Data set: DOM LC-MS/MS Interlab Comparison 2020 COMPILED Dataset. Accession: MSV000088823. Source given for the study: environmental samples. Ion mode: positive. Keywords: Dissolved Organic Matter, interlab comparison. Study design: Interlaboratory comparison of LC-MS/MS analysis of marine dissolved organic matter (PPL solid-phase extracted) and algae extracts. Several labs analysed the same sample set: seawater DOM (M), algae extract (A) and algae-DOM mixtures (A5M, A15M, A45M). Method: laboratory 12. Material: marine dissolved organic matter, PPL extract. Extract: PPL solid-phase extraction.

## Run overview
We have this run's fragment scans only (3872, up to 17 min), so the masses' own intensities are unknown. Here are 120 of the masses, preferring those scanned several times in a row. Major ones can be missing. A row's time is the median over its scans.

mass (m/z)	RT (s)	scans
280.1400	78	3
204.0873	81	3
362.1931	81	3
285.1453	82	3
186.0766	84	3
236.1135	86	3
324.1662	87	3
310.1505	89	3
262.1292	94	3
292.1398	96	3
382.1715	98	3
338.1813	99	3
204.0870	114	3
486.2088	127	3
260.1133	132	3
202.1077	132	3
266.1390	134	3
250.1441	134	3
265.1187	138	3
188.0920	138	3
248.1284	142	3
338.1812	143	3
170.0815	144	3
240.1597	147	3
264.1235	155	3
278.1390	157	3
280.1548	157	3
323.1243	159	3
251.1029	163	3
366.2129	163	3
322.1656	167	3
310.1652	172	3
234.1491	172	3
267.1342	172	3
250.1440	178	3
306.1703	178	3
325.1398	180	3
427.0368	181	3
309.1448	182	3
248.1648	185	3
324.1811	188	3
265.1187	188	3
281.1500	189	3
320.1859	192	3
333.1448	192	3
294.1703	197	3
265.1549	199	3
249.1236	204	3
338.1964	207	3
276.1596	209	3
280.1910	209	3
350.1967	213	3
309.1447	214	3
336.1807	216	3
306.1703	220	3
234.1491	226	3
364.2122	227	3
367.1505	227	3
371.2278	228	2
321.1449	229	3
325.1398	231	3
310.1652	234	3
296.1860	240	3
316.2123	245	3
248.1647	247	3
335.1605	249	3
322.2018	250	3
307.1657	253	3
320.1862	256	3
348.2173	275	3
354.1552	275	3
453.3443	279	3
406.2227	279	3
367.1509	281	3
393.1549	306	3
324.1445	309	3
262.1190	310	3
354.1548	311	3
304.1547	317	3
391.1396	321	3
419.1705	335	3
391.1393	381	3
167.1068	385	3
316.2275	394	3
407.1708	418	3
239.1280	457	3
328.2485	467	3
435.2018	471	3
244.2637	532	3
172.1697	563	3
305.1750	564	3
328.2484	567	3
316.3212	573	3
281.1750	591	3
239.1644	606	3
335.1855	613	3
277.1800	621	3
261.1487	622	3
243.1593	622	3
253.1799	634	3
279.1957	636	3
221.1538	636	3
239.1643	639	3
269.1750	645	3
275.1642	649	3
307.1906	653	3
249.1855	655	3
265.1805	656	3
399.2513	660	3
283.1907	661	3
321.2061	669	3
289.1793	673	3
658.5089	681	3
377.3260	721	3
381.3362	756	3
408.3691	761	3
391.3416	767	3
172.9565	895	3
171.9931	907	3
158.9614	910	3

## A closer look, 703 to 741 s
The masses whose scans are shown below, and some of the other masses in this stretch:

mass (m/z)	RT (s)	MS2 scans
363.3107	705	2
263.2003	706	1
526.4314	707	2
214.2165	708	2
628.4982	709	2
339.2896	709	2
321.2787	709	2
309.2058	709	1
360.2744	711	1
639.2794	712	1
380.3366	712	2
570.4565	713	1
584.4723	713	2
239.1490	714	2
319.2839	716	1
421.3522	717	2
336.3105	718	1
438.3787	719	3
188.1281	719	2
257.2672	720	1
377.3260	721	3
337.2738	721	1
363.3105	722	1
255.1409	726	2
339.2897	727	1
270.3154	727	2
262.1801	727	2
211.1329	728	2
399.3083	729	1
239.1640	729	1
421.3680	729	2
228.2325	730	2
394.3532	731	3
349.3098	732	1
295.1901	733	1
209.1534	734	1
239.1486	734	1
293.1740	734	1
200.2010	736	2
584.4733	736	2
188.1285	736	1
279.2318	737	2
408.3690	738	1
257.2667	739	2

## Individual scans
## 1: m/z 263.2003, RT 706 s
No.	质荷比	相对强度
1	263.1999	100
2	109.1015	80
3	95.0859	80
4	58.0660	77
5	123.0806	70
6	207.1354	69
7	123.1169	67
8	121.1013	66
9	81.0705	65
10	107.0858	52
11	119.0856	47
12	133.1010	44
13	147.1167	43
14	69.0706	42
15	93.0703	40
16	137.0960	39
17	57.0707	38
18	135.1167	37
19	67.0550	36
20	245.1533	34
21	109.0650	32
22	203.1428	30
Composition C17H27O2+; not identified further. Estimated probability 1.00.
Peak formulas, by exact mass: 57.0707 C4H9+ | 67.0550 C5H7+ loss of C12H20O2 | 69.0706 C5H9+ loss of C12H18O2 | 81.0705 C6H9+ loss of C11H18O2 | 93.0703 C7H9+ loss of C10H18O2 | 95.0859 C7H11+ loss of C10H16O2 | 107.0858 C8H11+ loss of C9H16O2 | 109.0650 C7H9O+ loss of C10H18O | 109.1015 C8H13+ loss of C9H14O2 | 119.0856 C9H11+ loss of C8H16O2 | 123.1169 C9H15+ loss of C8H12O2 | 135.1167 C10H15+ loss of C7H12O2 | 137.0960 C9H13O+ loss of C8H14O | 147.1167 C11H15+ loss of C6H12O2 | 203.1428 C14H19O+ loss of C3H8O | 263.1999 precursor

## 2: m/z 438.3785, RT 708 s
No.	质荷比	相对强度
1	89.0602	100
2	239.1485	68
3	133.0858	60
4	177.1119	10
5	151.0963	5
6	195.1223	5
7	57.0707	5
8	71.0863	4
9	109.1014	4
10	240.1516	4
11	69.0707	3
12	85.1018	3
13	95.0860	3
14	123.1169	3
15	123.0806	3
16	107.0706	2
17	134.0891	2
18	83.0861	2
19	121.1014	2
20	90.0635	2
Likely formula C23H48O6 ([M+NH4]+, ion C23H52NO6+). Estimated probability 0.97. Class: Organooxygen compounds.
Possible structures for C23H48O6 [M+NH4]+ (probability): 2-[2-[2-[2-(2-tridecoxyethoxy)ethoxy]ethoxy]ethoxy]ethanol, CCCCCCCCCCCCCOCCOCCOCCOCCOCCO (22%) | CCCCCCCCCCCC(C)OCCOCCOCCOCCOCCO (in silico) (5%) | something else (73%)
Peak formulas, by exact mass: 57.0707 C4H9+ | 71.0863 C5H11+ | 109.1014 C8H13+ | 151.0963 C6H15O4+ | 239.1485 C10H23O6+ loss of C13H29N

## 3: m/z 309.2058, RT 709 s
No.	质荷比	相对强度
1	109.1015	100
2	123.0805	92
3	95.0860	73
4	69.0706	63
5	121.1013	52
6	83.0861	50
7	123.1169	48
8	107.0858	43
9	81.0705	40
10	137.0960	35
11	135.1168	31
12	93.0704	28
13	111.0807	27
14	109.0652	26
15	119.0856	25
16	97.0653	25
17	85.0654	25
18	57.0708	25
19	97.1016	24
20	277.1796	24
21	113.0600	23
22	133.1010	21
Level 3: related to FA 18:3;O, with +O -H2 (+13.9793 Da). That gives C18H28O4 ([M+H]+). Treat the relationship as a lead only.
Peak formulas, by exact mass: 57.0708 C4H9+ | 69.0706 C5H9+ | 81.0705 C6H9+ | 83.0861 C6H11+ | 85.0654 C5H9O+ | 93.0704 C7H9+ | 95.0860 C7H11+ | 97.0653 C6H9O+ | 97.1016 C7H13+ | 107.0858 C8H11+ | 109.0652 C7H9O+ | 109.1015 C8H13+ | 111.0807 C7H11O+ loss of C11H18O3 | 113.0600 C6H9O2+ loss of C12H20O2 | 119.0856 C9H11+ loss of C9H18O4 | 123.1169 C9H15+ loss of C9H14O4 | 135.1168 C10H15+ loss of C8H14O4 | 137.0960 C9H13O+ loss of C9H16O3

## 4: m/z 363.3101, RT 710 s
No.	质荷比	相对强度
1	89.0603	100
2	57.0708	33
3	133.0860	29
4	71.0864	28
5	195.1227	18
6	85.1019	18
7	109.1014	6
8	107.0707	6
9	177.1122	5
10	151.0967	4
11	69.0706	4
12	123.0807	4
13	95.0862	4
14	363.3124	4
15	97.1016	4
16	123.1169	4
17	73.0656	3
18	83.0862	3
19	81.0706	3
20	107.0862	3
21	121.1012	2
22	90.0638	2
Likely formula C20H42O5 ([M+H]+, ion C20H43O5+). Estimated probability 0.99. Class: Organooxygen compounds.
Peak formulas, by exact mass: 57.0708 C4H9+ | 69.0706 C5H9+ | 71.0864 C5H11+ | 85.1019 C6H13+ | 95.0862 C7H11+ | 107.0707 C4H11O3+ | 109.1014 C8H13+ | 151.0967 C6H15O4+ | 195.1227 C8H19O5+ loss of C12H24 | 363.3124 precursor

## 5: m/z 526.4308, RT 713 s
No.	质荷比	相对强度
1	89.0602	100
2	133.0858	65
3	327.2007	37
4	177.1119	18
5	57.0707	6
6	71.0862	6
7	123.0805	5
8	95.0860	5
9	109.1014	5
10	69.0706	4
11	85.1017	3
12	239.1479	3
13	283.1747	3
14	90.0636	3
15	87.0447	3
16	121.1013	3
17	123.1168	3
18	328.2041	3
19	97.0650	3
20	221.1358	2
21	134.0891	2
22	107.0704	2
Likely formula C27H56O8 ([M+NH4]+, ion C27H60NO8+). Estimated probability 0.96. Class: Organooxygen compounds.
Possible structures for C27H56O8 [M+NH4]+ (probability): CCCCCCCCCCCCCOCCOCCOCCOCCOCCOCCOCCO (19%) | CCCCCCCCCCCC(C)OCCOCCOCCOCCOCCOCCOCCO (in silico) (10%) | something else (71%)
Peak formulas, by exact mass: 57.0707 C4H9+ | 71.0862 C5H11+ | 95.0860 C7H11+ | 109.1014 C8H13+

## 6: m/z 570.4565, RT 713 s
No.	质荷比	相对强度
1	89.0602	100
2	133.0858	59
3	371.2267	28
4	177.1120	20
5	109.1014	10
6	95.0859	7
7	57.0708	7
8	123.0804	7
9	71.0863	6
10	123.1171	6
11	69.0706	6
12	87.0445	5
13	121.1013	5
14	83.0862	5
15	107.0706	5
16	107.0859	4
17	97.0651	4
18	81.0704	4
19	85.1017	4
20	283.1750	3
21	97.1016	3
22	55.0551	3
Likely formula C29H60O9 ([M+NH4]+, ion C29H64NO9+). Estimated probability 0.92. Class: Organooxygen compounds.
Possible structures for C29H60O9 [M+NH4]+ (probability): CCCCCCCCCCCC(C)OCCOCCOCCOCCOCCOCCOCCOCCO (26%) | CCCCCCCCCCCCCOCCOCCOCCOCCOCCOCCOCCOCCO (14%) | CCCCCCCCCCC(CC)OCCOCCOCCOCCOCCOCCOCCOCCO (in silico) (4%) | CCCCCCC(CCCCCC)OCCOCCOCCOCCOCCOCCOCCOCCO (in silico) (3%) | something else (53%)
Peak formulas, by exact mass: 57.0708 C4H9+ | 69.0706 C5H9+ | 71.0863 C5H11+ | 81.0704 C6H9+ | 83.0862 C6H11+ | 85.1017 C6H13+ | 87.0445 C4H7O2+ | 89.0602 C4H9O2+ | 95.0859 C7H11+ | 97.0651 C6H9O+ | 107.0706 C4H11O3+ | 107.0859 C8H11+ | 109.1014 C8H13+ | 123.1171 C9H15+ | 177.1120 C8H17O4+

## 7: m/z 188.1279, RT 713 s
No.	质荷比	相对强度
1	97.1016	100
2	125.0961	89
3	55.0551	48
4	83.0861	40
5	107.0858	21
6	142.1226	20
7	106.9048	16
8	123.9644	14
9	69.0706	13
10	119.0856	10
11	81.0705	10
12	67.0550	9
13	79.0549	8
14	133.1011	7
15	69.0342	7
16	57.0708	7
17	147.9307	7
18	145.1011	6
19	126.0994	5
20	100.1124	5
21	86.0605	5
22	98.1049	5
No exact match. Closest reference: Azelaic acid, O=C(O)CCCCCCCC(=O)O ([M+H]+ 189.1121), shifted by -0.9840 (+HN -O). That gives C9H17NO3 ([M+H]+). Most simply O replaced by NH (such as acid to amide), position undetermined. Treat the relationship as a lead only.
Peak formulas, by exact mass: 55.0551 C4H7+ loss of C5H11NO3 | 67.0550 C5H7+ loss of C4H11NO3 | 69.0342 C4H5O+ loss of C5H13NO2 | 69.0706 C5H9+ loss of C4H9NO3 | 79.0549 C6H7+ | 81.0705 C6H9+ loss of C3H9NO3 | 83.0861 C6H11+ loss of C3H7NO3 | 86.0605 C4H8NO+ loss of C5H10O2 | 97.1016 C7H13+ loss of C2H5NO3 | 100.1124 C6H14N+ loss of C3H4O3 | 107.0858 C8H11+ | 125.0961 C8H13O+ loss of CH5NO2 | 142.1226 C8H16NO+ loss of CH2O2

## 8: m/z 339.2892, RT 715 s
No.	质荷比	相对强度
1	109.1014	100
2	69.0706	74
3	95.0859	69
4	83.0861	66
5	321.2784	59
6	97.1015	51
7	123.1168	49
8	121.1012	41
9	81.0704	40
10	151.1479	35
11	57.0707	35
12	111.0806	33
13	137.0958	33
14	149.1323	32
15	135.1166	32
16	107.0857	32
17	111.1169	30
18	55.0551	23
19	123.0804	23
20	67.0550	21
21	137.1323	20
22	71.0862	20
Composition C21H39O3+; not identified further. Estimated probability 0.99.
Peak formulas, by exact mass: 55.0551 C4H7+ | 57.0707 C4H9+ | 67.0550 C5H7+ | 69.0706 C5H9+ | 71.0862 C5H11+ | 81.0704 C6H9+ | 83.0861 C6H11+ | 95.0859 C7H11+ | 97.1015 C7H13+ | 107.0857 C8H11+ | 109.1014 C8H13+ | 111.0806 C7H11O+ | 111.1169 C8H15+ | 123.1168 C9H15+ | 135.1166 C10H15+ | 137.0958 C9H13O+ | 137.1323 C10H17+ | 149.1323 C11H17+ loss of C10H22O3 | 151.1479 C11H19+ loss of C10H20O3 | 321.2784 C21H37O2+ loss of H2O

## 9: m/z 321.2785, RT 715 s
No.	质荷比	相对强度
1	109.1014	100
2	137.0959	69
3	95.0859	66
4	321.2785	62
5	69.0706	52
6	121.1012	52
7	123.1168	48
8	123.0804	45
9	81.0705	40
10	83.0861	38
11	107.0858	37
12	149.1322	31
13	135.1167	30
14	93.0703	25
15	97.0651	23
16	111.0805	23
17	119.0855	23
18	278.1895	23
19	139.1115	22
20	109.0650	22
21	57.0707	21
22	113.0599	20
Composition C21H37O2+; not identified further. Estimated probability 0.98.
Peak formulas, by exact mass: 57.0707 C4H9+ | 69.0706 C5H9+ | 81.0705 C6H9+ | 83.0861 C6H11+ | 93.0703 C7H9+ | 95.0859 C7H11+ | 97.0651 C6H9O+ | 107.0858 C8H11+ | 109.0650 C7H9O+ | 109.1014 C8H13+ | 111.0805 C7H11O+ | 113.0599 C6H9O2+ | 119.0855 C9H11+ | 123.1168 C9H15+ loss of C12H22O2 | 135.1167 C10H15+ loss of C11H22O2 | 137.0959 C9H13O+ loss of C12H24O | 139.1115 C9H15O+ loss of C12H22O | 149.1322 C11H17+ loss of C10H20O2 | 321.2785 precursor

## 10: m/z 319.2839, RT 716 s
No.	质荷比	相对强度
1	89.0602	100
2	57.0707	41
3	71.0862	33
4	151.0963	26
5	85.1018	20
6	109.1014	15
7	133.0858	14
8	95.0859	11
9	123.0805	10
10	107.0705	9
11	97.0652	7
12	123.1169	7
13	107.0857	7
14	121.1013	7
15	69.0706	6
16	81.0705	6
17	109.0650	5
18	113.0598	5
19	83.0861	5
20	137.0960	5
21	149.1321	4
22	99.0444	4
[M+H]+ of C18H38O4. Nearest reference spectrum Triethylene Glycol Monododecyl Ether, CCCCCCCCCCCCOCCOCCOCCO; the fit is partial, so an isomer is as likely. Chain, branch and double-bond positions are not determined.
Peak formulas, by exact mass: 57.0707 C4H9+ | 71.0862 C5H11+ | 85.1018 C6H13+ | 107.0705 C4H11O3+ | 151.0963 C6H15O4+ loss of C12H24

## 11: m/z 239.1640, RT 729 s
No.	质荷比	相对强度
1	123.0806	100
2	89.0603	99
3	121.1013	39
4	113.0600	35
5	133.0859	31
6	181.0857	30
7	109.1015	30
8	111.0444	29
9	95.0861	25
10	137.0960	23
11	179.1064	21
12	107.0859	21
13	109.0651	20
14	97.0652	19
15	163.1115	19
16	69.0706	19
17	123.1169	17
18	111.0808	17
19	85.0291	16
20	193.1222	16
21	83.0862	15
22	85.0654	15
Precursor ion composition C14H23O3+; no structure assigned.
Peak formulas, by exact mass: 69.0706 C5H9+ loss of C9H14O3 | 83.0862 C6H11+ loss of C8H12O3 | 85.0291 C4H5O2+ loss of C10H18O | 85.0654 C5H9O+ loss of C9H14O2 | 95.0861 C7H11+ loss of C7H12O3 | 97.0652 C6H9O+ loss of C8H14O2 | 107.0859 C8H11+ loss of C6H12O3 | 109.0651 C7H9O+ loss of C7H14O2 | 109.1015 C8H13+ loss of C6H10O3 | 111.0444 C6H7O2+ loss of C8H16O | 111.0808 C7H11O+ loss of C7H12O2 | 113.0600 C6H9O2+ loss of C8H14O | 123.1169 C9H15+ loss of C5H8O3 | 137.0960 C9H13O+ loss of C5H10O2 | 163.1115 C11H15O+ loss of C3H8O2 | 179.1064 C11H15O2+ loss of C3H8O | 181.0857 C10H13O3+ loss of C4H10 | 193.1222 C12H17O2+ loss of C2H6O

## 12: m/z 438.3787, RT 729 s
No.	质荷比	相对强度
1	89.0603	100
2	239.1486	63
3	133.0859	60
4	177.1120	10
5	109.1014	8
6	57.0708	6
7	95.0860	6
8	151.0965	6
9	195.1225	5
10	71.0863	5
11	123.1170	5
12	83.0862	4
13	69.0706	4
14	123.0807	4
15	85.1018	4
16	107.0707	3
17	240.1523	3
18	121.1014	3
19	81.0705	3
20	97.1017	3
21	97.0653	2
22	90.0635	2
Likely formula C23H48O6 ([M+NH4]+, ion C23H52NO6+). Estimated probability 0.97. Class: Organooxygen compounds.
Possible structures for C23H48O6 [M+NH4]+ (probability): 2-[2-[2-[2-(2-tridecoxyethoxy)ethoxy]ethoxy]ethoxy]ethanol, CCCCCCCCCCCCCOCCOCCOCCOCCOCCO (22%) | CCCCCCCCCCCC(C)OCCOCCOCCOCCOCCO (in silico) (5%) | something else (73%)
Peak formulas, by exact mass: 57.0708 C4H9+ | 69.0706 C5H9+ | 71.0863 C5H11+ | 83.0862 C6H11+ | 95.0860 C7H11+ | 109.1014 C8H13+ | 123.1170 C9H15+ | 151.0965 C6H15O4+ | 195.1225 C8H19O5+ | 239.1486 C10H23O6+ loss of C13H29N

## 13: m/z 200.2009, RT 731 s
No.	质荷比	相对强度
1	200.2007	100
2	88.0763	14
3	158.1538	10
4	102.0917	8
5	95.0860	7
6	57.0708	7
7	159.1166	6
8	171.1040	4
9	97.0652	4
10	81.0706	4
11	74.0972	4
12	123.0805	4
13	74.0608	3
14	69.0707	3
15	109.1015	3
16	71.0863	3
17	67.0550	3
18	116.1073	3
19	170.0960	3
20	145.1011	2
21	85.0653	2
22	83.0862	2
Likely formula C12H25NO ([M+H]+, ion C12H26NO+). Estimated probability 0.77.
Peak formulas, by exact mass: 57.0708 C4H9+ loss of C8H17NO | 67.0550 C5H7+ | 69.0707 C5H9+ loss of C7H17NO | 71.0863 C5H11+ loss of C7H15NO | 74.0608 C3H8NO+ loss of C9H18 | 74.0972 C4H12N+ loss of C8H14O | 81.0706 C6H9+ | 83.0862 C6H11+ loss of C6H15NO | 85.0653 C5H9O+ loss of C7H17N | 88.0763 C4H10NO+ loss of C8H16 | 95.0860 C7H11+ | 97.0652 C6H9O+ | 102.0917 C5H12NO+ loss of C7H14 | 109.1015 C8H13+ | 116.1073 C6H14NO+ loss of C6H12 | 158.1538 C9H20NO+ loss of C3H6 | 200.2007 precursor

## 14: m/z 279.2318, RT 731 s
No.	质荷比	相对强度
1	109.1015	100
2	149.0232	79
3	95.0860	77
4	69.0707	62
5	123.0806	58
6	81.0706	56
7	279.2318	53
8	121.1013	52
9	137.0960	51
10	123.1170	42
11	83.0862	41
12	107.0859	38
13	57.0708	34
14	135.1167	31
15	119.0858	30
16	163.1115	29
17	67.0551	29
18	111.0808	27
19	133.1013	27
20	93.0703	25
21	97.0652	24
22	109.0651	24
Composition C18H31O2+; not identified further. Possibly formed in the source. Estimated probability 0.92.
Peak formulas, by exact mass: 57.0708 C4H9+ | 67.0551 C5H7+ | 69.0707 C5H9+ | 81.0706 C6H9+ loss of C12H22O2 | 83.0862 C6H11+ loss of C12H20O2 | 93.0703 C7H9+ loss of C11H22O2 | 95.0860 C7H11+ loss of C11H20O2 | 97.0652 C6H9O+ loss of C12H22O | 107.0859 C8H11+ loss of C10H20O2 | 109.0651 C7H9O+ loss of C11H22O | 109.1015 C8H13+ loss of C10H18O2 | 111.0808 C7H11O+ loss of C11H20O | 119.0858 C9H11+ loss of C9H20O2 | 123.1170 C9H15+ loss of C9H16O2 | 135.1167 C10H15+ loss of C8H16O2 | 137.0960 C9H13O+ loss of C9H18O | 163.1115 C11H15O+ loss of C7H16O | 279.2318 precursor

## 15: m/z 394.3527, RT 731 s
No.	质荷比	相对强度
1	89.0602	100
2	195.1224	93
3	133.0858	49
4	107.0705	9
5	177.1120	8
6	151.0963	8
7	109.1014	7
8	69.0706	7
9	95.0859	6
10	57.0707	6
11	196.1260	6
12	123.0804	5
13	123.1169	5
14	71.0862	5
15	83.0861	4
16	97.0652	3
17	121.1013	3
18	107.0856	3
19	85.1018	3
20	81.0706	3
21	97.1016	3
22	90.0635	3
Likely formula C21H44O5 ([M+NH4]+, ion C21H48NO5+). Estimated probability 0.96.
Possible structures for C21H44O5 [M+NH4]+ (probability): 2-[2-[2-(2-tridecoxyethoxy)ethoxy]ethoxy]ethanol, CCCCCCCCCCCCCOCCOCCOCCOCCO (13%) | 2-[2-[2-(2-tridecan-7-yloxyethoxy)ethoxy]ethoxy]ethanol, CCCCCCC(CCCCCC)OCCOCCOCCOCCO (6%) | CCCCCCCCCCCC(C)OCCOCCOCCOCCO (in silico) (4%) | something else (77%)
Peak formulas, by exact mass: 57.0707 C4H9+ | 69.0706 C5H9+ | 71.0862 C5H11+ | 95.0859 C7H11+ | 107.0705 C4H11O3+ | 109.1014 C8H13+ | 123.1169 C9H15+ | 151.0963 C6H15O4+ | 195.1224 C8H19O5+ loss of C13H29N

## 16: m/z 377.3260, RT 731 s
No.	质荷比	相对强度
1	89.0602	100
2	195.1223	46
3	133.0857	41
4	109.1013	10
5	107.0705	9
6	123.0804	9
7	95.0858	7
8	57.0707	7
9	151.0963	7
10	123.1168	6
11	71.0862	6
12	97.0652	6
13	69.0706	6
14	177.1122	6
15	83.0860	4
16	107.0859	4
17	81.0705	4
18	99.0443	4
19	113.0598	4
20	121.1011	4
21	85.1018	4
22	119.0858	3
[M+H]+ of C21H44O5; a weak lead is 2-[2-[2-(2-tridecoxyethoxy)ethoxy]ethoxy]ethanol, CCCCCCCCCCCCCOCCOCCOCCOCCO or something close to it. Estimated probability 0.59.
Peak formulas, by exact mass: 57.0707 C4H9+ | 69.0706 C5H9+ | 71.0862 C5H11+ | 83.0860 C6H11+ | 95.0858 C7H11+ | 97.0652 C6H9O+ | 107.0705 C4H11O3+ | 107.0859 C8H11+ | 109.1013 C8H13+ | 123.1168 C9H15+ | 151.0963 C6H15O4+

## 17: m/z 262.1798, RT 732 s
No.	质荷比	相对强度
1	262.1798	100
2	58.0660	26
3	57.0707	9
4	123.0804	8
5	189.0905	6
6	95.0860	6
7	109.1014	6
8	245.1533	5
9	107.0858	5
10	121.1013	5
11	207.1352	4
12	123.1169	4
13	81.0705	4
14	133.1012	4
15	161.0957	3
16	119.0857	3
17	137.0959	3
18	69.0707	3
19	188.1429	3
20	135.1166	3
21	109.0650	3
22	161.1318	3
Composition C16H24NO2+; not identified further. A better scan would help confirm this. Estimated probability 0.97.
Peak formulas, by exact mass: 57.0707 C4H9+ | 58.0660 C3H8N+ | 69.0707 C5H9+ loss of C11H15NO2 | 81.0705 C6H9+ loss of C10H15NO2 | 95.0860 C7H11+ loss of C9H13NO2 | 107.0858 C8H11+ loss of C8H13NO2 | 109.0650 C7H9O+ loss of C9H15NO | 109.1014 C8H13+ loss of C8H11NO2 | 119.0857 C9H11+ loss of C7H13NO2 | 123.1169 C9H15+ loss of C7H9NO2 | 135.1166 C10H15+ loss of C6H9NO2 | 137.0959 C9H13O+ loss of C7H11NO | 161.0957 C11H13O+ loss of C5H11NO | 245.1533 C16H21O2+ loss of NH3 | 262.1798 precursor

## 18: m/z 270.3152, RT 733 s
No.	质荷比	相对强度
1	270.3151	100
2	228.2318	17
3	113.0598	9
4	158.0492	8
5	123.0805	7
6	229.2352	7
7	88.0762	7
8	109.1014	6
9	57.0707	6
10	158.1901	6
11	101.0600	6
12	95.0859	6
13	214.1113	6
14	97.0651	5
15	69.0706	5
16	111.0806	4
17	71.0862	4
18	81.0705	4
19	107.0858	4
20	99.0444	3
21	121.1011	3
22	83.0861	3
Composition C18H40N+; not identified further. A better scan would help confirm this.

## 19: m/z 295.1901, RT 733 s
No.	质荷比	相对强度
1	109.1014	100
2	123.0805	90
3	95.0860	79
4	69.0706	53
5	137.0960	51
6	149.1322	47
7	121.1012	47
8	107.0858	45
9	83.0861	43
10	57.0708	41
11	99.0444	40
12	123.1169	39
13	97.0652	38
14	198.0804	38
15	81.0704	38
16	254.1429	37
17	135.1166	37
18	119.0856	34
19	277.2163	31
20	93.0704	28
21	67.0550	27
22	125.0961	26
Likely formula C17H26O4 ([M+H]+, ion C17H27O4+). Estimated probability 0.88.
Peak formulas, by exact mass: 57.0708 C4H9+ | 67.0550 C5H7+ | 69.0706 C5H9+ | 81.0704 C6H9+ | 83.0861 C6H11+ | 93.0704 C7H9+ | 95.0860 C7H11+ | 97.0652 C6H9O+ loss of C11H18O3 | 99.0444 C5H7O2+ loss of C12H20O2 | 107.0858 C8H11+ loss of C9H16O4 | 109.1014 C8H13+ loss of C9H14O4 | 119.0856 C9H11+ loss of C8H16O4 | 123.1169 C9H15+ loss of C8H12O4 | 125.0961 C8H13O+ loss of C9H14O3 | 135.1166 C10H15+ loss of C7H12O4 | 137.0960 C9H13O+ loss of C8H14O3 | 149.1322 C11H17+ loss of C6H10O4

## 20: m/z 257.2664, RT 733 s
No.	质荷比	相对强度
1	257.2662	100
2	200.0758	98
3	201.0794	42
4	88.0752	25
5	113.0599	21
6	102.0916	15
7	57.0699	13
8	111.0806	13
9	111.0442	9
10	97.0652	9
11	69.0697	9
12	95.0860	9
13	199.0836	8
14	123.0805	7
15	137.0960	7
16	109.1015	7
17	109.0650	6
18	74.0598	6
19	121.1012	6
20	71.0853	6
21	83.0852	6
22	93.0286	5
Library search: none. No confident formula. Low-mass fragments fit 57.0699 C4H9+.

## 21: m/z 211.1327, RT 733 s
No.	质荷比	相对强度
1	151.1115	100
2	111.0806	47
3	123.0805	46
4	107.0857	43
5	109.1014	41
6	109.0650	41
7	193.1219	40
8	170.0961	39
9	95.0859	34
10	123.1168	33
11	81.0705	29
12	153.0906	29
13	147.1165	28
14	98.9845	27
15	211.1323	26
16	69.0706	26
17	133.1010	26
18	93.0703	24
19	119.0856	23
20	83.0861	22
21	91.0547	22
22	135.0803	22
Likely formula C12H18O3 ([M+H]+, ion C12H19O3+). Estimated probability 0.82.
Peak formulas, by exact mass: 69.0706 C5H9+ loss of C7H10O3 | 81.0705 C6H9+ loss of C6H10O3 | 83.0861 C6H11+ loss of C6H8O3 | 91.0547 C7H7+ loss of C5H12O3 | 93.0703 C7H9+ loss of C5H10O3 | 95.0859 C7H11+ loss of C5H8O3 | 107.0857 C8H11+ loss of C4H8O3 | 109.0650 C7H9O+ loss of C5H10O2 | 109.1014 C8H13+ loss of C4H6O3 | 111.0806 C7H11O+ loss of C5H8O2 | 119.0856 C9H11+ loss of C3H8O3 | 123.1168 C9H15+ loss of C3H4O3 | 135.0803 C9H11O+ loss of C3H8O2 | 147.1165 C11H15+ loss of CH2O2 + H2O | 151.1115 C10H15O+ loss of C2H4O2 | 153.0906 C9H13O2+ loss of C3H6O | 211.1323 precursor

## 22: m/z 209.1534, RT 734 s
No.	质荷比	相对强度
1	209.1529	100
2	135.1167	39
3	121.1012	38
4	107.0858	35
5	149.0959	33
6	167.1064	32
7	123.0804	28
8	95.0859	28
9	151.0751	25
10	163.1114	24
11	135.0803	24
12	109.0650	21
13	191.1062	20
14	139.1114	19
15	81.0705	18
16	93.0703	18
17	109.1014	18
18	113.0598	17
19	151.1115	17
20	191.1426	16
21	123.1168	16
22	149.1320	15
Composition C13H21O2+; not identified further. Estimated probability 1.00.
Peak formulas, by exact mass: 81.0705 C6H9+ loss of C7H12O2 | 93.0703 C7H9+ loss of C6H12O2 | 95.0859 C7H11+ loss of C6H10O2 | 107.0858 C8H11+ loss of C5H10O2 | 109.0650 C7H9O+ loss of C6H12O | 109.1014 C8H13+ loss of C5H8O2 | 113.0598 C6H9O2+ loss of C7H12 | 123.1168 C9H15+ loss of C4H6O2 | 135.0803 C9H11O+ loss of C4H10O | 135.1167 C10H15+ loss of C3H6O2 | 139.1114 C9H15O+ loss of C4H6O | 149.0959 C10H13O+ loss of C3H8O | 151.0751 C9H11O2+ loss of C4H10 | 151.1115 C10H15O+ loss of C3H6O | 163.1114 C11H15O+ loss of C2H6O | 167.1064 C10H15O2+ loss of C3H6 | 209.1529 precursor

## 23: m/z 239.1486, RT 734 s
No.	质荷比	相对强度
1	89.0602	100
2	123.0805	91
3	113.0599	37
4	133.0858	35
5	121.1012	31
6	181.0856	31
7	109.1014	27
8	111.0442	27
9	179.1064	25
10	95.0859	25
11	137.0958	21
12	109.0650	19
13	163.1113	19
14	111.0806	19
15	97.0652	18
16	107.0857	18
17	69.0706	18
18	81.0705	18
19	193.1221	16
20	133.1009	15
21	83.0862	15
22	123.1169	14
[M+H]+ of C10H22O6; best candidate, uncertain: pentaethylene glycol, OCCOCCOCCOCCOCCO. Estimated probability 0.55.
Possible structures for C10H22O6 [M+H]+ (probability): pentaethylene glycol, OCCOCCOCCOCCOCCO (55%) | something else (45%)
Peak formulas, by exact mass: 69.0706 C5H9+ | 81.0705 C6H9+ | 83.0862 C6H11+ | 89.0602 C4H9O2+ loss of C6H14O4 | 95.0859 C7H11+ | 97.0652 C6H9O+ | 107.0857 C8H11+ | 109.0650 C7H9O+ | 109.1014 C8H13+ | 111.0442 C6H7O2+ | 111.0806 C7H11O+ | 113.0599 C6H9O2+ | 123.1169 C9H15+ | 137.0958 C9H13O+

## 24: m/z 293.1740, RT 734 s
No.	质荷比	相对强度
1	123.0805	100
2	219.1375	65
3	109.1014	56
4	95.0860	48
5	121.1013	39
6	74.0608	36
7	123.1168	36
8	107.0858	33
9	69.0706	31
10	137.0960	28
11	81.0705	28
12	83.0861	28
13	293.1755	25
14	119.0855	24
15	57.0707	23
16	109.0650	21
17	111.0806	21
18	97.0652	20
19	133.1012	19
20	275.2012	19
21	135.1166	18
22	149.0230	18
Likely formula C17H24O4 ([M+H]+, ion C17H25O4+). Estimated probability 0.87.
Peak formulas, by exact mass: 57.0707 C4H9+ | 69.0706 C5H9+ | 81.0705 C6H9+ | 83.0861 C6H11+ | 95.0860 C7H11+ loss of C10H14O4 | 97.0652 C6H9O+ loss of C11H16O3 | 107.0858 C8H11+ loss of C9H14O4 | 109.0650 C7H9O+ loss of C10H16O3 | 109.1014 C8H13+ loss of C9H12O4 | 111.0806 C7H11O+ loss of C10H14O3 | 119.0855 C9H11+ loss of C8H14O4 | 123.1168 C9H15+ loss of C8H10O4 | 135.1166 C10H15+ loss of C7H10O4 | 137.0960 C9H13O+ loss of C8H12O3 | 149.0230 C8H5O3+ loss of C9H20O | 219.1375 C14H19O2+ loss of C3H6O2 | 293.1755 precursor

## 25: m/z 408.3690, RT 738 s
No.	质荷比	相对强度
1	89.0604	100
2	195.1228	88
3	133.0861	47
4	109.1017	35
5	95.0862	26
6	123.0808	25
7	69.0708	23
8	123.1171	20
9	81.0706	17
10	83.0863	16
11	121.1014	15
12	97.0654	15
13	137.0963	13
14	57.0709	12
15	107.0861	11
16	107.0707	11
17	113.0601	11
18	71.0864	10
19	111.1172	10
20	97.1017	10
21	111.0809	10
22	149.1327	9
Ion formula probably C22H50NO5+. A better scan would help confirm this. Estimated probability 0.75.
Possible structures for C22H46O5 [M+NH4]+ (probability): 2-[2-[2-(2-tetradecoxyethoxy)ethoxy]ethoxy]ethanol, CCCCCCCCCCCCCCOCCOCCOCCOCCO (15%) | something else (85%)
Peak formulas, by exact mass: 57.0709 C4H9+ | 69.0708 C5H9+ | 71.0864 C5H11+ | 81.0706 C6H9+ | 83.0863 C6H11+ | 95.0862 C7H11+ | 97.0654 C6H9O+ | 97.1017 C7H13+ | 107.0707 C4H11O3+ | 107.0861 C8H11+ | 109.1017 C8H13+ | 111.0809 C7H11O+ | 111.1172 C8H15+ | 113.0601 C6H9O2+ | 123.1171 C9H15+ | 137.0963 C9H13O+ | 149.1327 C11H17+ | 195.1228 C8H19O5+

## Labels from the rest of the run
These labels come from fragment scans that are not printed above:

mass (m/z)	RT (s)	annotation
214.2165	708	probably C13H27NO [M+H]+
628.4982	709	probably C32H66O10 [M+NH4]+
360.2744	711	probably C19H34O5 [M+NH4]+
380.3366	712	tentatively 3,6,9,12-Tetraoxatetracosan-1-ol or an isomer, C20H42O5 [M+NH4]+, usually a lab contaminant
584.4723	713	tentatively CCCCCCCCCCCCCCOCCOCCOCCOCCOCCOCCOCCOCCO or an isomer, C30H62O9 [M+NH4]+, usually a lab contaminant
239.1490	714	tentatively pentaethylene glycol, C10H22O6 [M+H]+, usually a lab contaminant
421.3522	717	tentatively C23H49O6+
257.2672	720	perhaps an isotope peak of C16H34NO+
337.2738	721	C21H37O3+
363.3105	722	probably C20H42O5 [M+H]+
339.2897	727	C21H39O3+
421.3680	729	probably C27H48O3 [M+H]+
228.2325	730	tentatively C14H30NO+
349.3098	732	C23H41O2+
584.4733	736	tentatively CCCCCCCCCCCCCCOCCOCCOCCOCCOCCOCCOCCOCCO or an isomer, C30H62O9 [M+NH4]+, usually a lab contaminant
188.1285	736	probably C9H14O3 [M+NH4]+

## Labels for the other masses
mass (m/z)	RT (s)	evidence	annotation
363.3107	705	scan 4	probably C20H42O5 [M+H]+
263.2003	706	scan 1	C17H27O2+
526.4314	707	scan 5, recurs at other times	probably C27H56O8 [M+NH4]+ (perhaps background, or a peak's tail)
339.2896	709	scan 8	C21H39O3+
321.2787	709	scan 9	C21H37O2+
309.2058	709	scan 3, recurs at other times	probably C18H28O4 [M+H]+ (perhaps background, or a peak's tail)
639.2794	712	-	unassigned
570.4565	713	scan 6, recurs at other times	probably C29H60O9 [M+NH4]+ (perhaps background, or a peak's tail)
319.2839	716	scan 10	tentatively Triethylene Glycol Monododecyl Ether or an isomer, C18H38O4 [M+H]+, usually a lab contaminant
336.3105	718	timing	probably [M+NH4]+ of the molecule that gives 319.2839 (tentatively Triethylene Glycol Monododecyl Ether or an isomer), usually a lab contaminant
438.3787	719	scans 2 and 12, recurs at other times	probably C23H48O6 [M+NH4]+ (perhaps background, or a peak's tail)
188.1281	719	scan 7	probably C9H17NO3 [M+H]+
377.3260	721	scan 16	tentatively 2-[2-[2-(2-tridecoxyethoxy)ethoxy]ethoxy]ethanol or an isomer, C21H44O5 [M+H]+, usually a lab contaminant
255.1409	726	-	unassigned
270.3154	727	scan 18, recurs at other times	probably C18H40N+ (perhaps background, or a peak's tail)
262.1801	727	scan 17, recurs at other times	probably C16H24NO2+ (perhaps background, or a peak's tail)
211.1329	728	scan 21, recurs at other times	probably C12H18O3 [M+H]+ (perhaps background, or a peak's tail)
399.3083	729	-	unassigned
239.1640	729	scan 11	C14H23O3+
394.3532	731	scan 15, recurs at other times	probably C21H44O5 [M+NH4]+ (perhaps background, or a peak's tail)
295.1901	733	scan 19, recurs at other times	probably C17H26O4 [M+H]+ (perhaps background, or a peak's tail)
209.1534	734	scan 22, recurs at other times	C13H21O2+ (perhaps background, or a peak's tail)
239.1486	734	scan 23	tentatively pentaethylene glycol, C10H22O6 [M+H]+, usually a lab contaminant
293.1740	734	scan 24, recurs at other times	probably C17H24O4 [M+H]+ (perhaps background, or a peak's tail)
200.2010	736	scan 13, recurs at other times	probably C12H25NO [M+H]+ (perhaps background, or a peak's tail)
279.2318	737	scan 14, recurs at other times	C18H31O2+ (perhaps background, or a peak's tail)
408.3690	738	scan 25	tentatively C22H50NO5+
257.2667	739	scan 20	unassigned

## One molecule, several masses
- At 716 s, 2 masses probably come from one molecule, tentatively Triethylene Glycol Monododecyl Ether or an isomer (C18H38O4), usually a lab contaminant: 319.2839 [M+H]+ and 336.3105 [M+NH4]+.